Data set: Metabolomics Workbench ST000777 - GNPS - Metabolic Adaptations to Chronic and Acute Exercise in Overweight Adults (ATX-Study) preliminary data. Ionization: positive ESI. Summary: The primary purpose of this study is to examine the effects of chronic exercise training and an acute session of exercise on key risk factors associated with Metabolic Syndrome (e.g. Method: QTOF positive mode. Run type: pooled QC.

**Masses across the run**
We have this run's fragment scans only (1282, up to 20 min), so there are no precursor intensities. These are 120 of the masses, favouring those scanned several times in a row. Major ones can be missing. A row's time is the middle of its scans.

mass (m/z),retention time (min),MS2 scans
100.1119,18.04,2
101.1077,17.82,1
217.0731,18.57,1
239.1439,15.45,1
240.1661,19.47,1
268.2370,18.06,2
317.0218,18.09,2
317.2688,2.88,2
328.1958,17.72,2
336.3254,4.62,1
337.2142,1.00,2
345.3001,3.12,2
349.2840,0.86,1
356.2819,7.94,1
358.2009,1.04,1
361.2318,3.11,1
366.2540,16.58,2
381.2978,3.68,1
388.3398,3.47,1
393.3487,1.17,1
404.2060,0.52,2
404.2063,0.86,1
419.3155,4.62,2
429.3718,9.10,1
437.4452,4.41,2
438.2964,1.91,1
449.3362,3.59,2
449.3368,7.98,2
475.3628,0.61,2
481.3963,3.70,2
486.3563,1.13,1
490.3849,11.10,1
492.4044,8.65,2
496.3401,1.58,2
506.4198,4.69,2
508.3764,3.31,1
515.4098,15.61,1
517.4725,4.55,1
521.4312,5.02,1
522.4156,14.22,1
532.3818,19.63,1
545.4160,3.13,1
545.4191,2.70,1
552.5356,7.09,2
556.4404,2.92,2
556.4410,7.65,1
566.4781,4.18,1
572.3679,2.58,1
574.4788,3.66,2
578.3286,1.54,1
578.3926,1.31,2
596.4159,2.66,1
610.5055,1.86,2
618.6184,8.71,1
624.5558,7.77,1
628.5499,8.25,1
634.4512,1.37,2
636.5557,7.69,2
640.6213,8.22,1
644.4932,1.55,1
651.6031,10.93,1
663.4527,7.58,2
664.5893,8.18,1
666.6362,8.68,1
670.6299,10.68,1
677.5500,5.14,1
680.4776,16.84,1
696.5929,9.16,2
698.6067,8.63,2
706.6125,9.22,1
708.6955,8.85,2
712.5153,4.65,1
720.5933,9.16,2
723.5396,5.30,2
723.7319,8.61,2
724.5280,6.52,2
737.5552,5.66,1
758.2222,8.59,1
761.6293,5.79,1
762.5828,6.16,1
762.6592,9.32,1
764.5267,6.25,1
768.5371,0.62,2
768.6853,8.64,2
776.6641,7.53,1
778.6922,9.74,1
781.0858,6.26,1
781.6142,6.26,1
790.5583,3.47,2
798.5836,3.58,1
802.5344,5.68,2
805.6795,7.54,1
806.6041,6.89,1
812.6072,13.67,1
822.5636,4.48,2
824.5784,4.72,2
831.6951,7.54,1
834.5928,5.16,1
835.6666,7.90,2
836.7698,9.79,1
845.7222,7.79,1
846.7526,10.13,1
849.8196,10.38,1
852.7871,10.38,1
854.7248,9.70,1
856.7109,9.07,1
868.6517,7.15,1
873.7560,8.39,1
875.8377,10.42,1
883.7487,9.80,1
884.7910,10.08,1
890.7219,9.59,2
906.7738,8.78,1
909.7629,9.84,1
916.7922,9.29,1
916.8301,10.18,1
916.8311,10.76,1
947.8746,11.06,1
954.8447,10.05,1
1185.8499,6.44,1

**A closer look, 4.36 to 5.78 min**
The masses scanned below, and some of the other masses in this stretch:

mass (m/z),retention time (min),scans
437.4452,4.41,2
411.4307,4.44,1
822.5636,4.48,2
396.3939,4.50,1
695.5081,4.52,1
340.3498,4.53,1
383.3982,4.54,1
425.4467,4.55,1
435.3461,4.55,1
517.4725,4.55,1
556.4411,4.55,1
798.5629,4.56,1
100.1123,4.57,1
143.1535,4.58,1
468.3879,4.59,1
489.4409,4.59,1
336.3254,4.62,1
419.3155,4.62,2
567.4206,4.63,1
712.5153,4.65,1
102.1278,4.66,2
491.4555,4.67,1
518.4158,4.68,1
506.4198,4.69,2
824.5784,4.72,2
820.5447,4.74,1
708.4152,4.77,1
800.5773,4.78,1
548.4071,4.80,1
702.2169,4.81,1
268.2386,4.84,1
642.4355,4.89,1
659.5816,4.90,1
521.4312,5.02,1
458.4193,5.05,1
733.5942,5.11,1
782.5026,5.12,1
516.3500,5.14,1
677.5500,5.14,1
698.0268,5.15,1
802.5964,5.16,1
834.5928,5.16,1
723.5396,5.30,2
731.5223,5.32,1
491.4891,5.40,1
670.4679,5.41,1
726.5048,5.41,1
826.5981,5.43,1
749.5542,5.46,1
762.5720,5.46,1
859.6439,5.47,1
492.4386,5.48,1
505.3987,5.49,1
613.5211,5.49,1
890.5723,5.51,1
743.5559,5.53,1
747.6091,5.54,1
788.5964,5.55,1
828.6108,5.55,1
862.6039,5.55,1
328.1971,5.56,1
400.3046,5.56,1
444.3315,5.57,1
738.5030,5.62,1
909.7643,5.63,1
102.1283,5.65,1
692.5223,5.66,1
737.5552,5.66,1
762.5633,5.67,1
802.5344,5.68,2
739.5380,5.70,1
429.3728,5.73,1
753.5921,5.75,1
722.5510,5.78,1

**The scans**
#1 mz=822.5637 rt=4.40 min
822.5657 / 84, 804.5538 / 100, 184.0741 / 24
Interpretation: Fragment formulas: 804.5538 C46H79NO8P+, 184.0741 C5H15NO4P+. Probably PC 38:6;O, C46H80NO9P, as [M+H]+.

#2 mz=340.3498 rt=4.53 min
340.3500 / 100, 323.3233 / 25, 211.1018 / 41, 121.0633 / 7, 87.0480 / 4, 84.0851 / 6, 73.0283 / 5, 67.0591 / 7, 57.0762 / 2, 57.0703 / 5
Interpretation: Low-mass fragments fit 73.0283 C3H5O2+, 57.0703 C4H9+.

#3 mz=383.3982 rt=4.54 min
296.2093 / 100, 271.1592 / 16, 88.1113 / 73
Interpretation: Tentative composition C24H51N2O+. A better scan would help confirm this.

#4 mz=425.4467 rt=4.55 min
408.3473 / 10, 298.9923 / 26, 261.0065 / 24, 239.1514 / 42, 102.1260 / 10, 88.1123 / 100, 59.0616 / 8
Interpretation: Low-mass fragments fit 88.1123 C5H14N+, 59.0616 C2H7N2+.

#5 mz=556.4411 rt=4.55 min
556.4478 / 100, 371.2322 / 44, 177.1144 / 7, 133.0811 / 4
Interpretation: Tentative composition C28H62NO9+.

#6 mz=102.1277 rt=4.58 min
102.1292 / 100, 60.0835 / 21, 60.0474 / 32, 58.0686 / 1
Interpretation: Tentative composition C6H16N+. May be an in-source fragment.

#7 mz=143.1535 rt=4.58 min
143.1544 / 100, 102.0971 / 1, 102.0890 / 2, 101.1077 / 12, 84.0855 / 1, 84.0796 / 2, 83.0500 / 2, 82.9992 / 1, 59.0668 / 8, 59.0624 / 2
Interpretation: Precursor loses C3H6 to 101.1077, C3H9N to 84.0796. Tentative composition C8H19N2+. A better scan would help confirm this.

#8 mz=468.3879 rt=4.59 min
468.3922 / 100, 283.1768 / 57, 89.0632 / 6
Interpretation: Likely formula C24H50O7 ([M+NH4]+, ion C24H54NO7+). Likely class: Organooxygen compounds. A better scan would help confirm this.
Ranked candidates for C24H50O7 [M+NH4]+:
Hexaethylene glycol monododecyl ether, CCCCCCCCCCCCOCCOCCOCCOCCOCCOCCO, p=0.41
CCCCCCCCCCC(C)OCCOCCOCCOCCOCCOCCO (in silico), p=0.04
CCCCCCCC(CCCC)OCCOCCOCCOCCOCCOCCO, p=0.03
something else, p=0.52

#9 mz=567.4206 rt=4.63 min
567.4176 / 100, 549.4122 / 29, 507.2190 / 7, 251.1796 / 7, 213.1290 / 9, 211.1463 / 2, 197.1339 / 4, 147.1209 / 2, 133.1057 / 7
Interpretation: Precursor loses H2O to 549.4122. Ranked ion formulas (unconfirmed): C35H60NaO2S+, score 0.26; C37H59O2S+, score 0.18.

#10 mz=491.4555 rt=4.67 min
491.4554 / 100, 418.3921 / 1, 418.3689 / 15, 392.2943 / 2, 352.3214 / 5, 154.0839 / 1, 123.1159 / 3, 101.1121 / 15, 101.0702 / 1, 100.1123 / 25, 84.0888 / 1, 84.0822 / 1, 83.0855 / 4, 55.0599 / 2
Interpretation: Low-mass fragments fit 100.1123 C6H14N+, 83.0855 C6H11+.

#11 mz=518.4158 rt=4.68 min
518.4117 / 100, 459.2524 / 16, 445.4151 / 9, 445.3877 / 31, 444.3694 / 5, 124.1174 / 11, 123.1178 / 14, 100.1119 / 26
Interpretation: Low-mass fragments fit 123.1178 C9H15+, 100.1119 C6H14N+.

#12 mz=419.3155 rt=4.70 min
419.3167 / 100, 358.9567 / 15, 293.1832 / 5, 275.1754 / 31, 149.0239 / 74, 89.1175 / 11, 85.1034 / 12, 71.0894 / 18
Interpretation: Likely formula C26H42O4 ([M+H]+, ion C26H43O4+).

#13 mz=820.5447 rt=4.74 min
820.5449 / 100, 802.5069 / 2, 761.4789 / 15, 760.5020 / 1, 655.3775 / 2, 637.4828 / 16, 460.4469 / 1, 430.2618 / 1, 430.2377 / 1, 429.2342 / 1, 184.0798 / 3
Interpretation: Precursor loses C3H9N to 761.4789. Fragment formulas: 761.4789 C41H71NaO9P+, 430.2618 C25H36NO5+. Likely formula C44H80NO9P ([M+Na]+, ion C44H80NNaO9P+).

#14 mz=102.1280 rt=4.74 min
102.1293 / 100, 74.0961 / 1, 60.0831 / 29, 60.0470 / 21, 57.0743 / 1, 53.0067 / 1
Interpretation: Tentative composition C6H16N+.

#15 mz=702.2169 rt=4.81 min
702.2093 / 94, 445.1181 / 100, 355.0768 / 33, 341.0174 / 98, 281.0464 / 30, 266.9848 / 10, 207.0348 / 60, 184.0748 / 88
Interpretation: Reads as siloxane background ion. A better scan would help confirm this.

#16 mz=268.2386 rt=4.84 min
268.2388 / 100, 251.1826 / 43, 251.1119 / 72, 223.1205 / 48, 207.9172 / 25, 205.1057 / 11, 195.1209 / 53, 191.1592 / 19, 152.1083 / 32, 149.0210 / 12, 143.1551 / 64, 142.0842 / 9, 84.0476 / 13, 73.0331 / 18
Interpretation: Low-mass fragments fit 152.1083 C9H14NO+, 143.1551 C8H19N2+.

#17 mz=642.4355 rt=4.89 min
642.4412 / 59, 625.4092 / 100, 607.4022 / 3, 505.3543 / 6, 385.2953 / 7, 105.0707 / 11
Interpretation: Low-mass fragments fit 105.0707 C8H9+.

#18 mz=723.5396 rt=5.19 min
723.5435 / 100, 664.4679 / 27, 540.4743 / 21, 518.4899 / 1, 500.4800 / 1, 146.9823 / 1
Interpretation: Precursor loses C3H9N to 664.4679. A weak lead: SM 34:2;O2, C39H77N2O6P, [M+Na]+.

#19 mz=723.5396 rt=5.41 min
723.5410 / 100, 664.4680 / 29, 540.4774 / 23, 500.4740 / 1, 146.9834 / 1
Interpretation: Precursor loses C3H9N to 664.4680. A weak lead: SM 34:2;O2, C39H77N2O6P, [M+Na]+.

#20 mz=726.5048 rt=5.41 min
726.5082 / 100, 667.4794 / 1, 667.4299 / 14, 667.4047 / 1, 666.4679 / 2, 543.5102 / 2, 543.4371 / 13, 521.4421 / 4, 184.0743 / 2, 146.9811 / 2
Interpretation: Ion formula C38H74NNaO8P+; adduct and structure open.

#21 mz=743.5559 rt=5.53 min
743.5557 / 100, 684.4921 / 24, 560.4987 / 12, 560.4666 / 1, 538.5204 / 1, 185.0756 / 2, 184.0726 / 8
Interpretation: Tentative composition C39H79N2NaO7P+. What was isolated is the M+2 isotope of that ion.

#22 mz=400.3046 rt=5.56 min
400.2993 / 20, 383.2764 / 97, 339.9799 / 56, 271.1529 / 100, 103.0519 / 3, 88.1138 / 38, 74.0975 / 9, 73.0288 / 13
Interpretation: Tentative composition C22H42NO5+. A better scan would help confirm this.

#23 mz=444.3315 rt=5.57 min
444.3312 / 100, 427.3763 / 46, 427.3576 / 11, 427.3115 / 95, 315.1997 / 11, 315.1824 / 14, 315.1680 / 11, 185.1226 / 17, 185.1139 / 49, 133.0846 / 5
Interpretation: Tentative composition C24H46NO6+. This spectrum alone may not be enough to confirm it.

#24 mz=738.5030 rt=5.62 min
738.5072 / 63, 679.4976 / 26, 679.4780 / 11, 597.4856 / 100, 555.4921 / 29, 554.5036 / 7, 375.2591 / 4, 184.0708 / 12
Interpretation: Precursor loses C2H8NO4P to 597.4856. Tentative composition C41H73NO8P+.

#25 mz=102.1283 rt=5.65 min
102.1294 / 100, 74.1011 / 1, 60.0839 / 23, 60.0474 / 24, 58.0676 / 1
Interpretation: Tentative composition C6H16N+.

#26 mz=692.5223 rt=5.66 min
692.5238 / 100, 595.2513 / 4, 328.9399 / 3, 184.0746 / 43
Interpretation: Probably PC 29:0, C37H74NO8P, as [M+H]+.

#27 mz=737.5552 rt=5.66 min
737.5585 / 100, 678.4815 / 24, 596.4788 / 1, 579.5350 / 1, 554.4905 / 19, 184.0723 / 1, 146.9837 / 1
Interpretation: Ion formula C40H79N2NaO6P+; adduct and structure open.

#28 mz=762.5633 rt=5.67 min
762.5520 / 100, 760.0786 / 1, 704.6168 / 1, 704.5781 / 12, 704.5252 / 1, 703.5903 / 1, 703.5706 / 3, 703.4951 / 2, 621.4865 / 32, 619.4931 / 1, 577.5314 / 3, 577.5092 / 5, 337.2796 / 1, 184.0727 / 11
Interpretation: A weak lead: PS O-35:1, C41H80NO9P, [M+H]+.

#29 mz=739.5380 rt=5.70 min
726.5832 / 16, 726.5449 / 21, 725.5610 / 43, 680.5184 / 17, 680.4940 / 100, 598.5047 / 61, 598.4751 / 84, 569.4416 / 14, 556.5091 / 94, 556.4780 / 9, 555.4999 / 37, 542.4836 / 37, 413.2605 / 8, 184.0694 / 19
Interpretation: Ranked ion formulas (unconfirmed): C41H76N2O7P+, score 0.14.

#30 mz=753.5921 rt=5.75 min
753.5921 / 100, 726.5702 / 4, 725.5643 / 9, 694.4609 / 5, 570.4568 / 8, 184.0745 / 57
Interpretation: Precursor loses C2H4 to 725.5643. Assigned product ions: 725.5643 C41H78N2O6P+, 184.0745 C5H15NO4P+. Likely formula C43H81N2O6P ([M+H]+, ion C43H82N2O6P+).

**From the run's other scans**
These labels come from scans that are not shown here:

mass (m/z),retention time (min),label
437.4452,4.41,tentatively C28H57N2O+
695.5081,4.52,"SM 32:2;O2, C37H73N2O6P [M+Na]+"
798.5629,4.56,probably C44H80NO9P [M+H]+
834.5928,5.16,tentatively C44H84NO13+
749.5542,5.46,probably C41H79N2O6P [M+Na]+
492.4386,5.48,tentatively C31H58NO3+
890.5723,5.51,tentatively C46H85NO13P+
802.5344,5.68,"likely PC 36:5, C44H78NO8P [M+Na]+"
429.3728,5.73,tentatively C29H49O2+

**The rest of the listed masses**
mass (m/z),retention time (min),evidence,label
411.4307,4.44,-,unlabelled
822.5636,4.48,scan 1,"likely PC 38:6;O, C46H80NO9P [M+H]+"
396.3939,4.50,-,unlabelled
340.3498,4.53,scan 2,unlabelled
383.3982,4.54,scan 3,tentatively C24H51N2O+
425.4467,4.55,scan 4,unlabelled
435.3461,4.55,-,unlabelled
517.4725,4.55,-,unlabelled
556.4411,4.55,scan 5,tentatively C28H62NO9+
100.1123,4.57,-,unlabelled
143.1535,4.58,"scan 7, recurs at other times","tentatively C8H19N2+ (perhaps background, or a peak's tail)"
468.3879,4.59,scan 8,probably C24H50O7 [M+NH4]+
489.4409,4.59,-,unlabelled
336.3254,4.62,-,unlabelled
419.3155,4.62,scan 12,probably C26H42O4 [M+H]+
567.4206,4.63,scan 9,unlabelled
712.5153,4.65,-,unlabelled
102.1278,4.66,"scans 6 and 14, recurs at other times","tentatively C6H16N+ (perhaps background, or a peak's tail)"
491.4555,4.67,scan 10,unlabelled
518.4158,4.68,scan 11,unlabelled
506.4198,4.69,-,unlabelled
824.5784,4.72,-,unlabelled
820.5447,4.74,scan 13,probably C44H80NO9P [M+Na]+
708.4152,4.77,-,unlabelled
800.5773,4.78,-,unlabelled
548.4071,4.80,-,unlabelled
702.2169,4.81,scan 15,probably a siloxane background ion
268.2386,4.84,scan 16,unlabelled
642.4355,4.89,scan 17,unlabelled
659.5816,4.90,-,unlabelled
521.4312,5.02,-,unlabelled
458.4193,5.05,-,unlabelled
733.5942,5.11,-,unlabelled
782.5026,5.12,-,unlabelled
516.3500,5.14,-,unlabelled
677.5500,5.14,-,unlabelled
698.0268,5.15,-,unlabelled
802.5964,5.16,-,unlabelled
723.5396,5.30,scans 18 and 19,"tentatively SM 34:2;O2, C39H77N2O6P [M+Na]+"
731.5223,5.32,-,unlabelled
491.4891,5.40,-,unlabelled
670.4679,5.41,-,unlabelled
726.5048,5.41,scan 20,probably C38H74NNaO8P+
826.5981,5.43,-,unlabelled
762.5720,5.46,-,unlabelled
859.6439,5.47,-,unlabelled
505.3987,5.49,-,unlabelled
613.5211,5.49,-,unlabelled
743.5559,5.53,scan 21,perhaps an isotope peak of C39H79N2NaO7P+
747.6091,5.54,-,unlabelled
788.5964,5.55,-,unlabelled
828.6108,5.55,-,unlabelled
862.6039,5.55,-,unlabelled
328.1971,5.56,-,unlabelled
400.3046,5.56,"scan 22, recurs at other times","tentatively C22H42NO5+ (perhaps background, or a peak's tail)"
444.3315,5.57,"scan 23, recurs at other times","tentatively C24H46NO6+ (perhaps background, or a peak's tail)"
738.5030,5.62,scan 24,tentatively C41H73NO8P+
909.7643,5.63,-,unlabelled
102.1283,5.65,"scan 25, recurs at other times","tentatively C6H16N+ (perhaps background, or a peak's tail)"
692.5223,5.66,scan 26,"likely PC 29:0, C37H74NO8P [M+H]+"
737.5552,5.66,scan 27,probably C40H79N2NaO6P+
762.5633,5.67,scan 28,"tentatively PS O-35:1, C41H80NO9P [M+H]+"
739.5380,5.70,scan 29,unlabelled
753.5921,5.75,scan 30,probably C43H81N2O6P [M+H]+
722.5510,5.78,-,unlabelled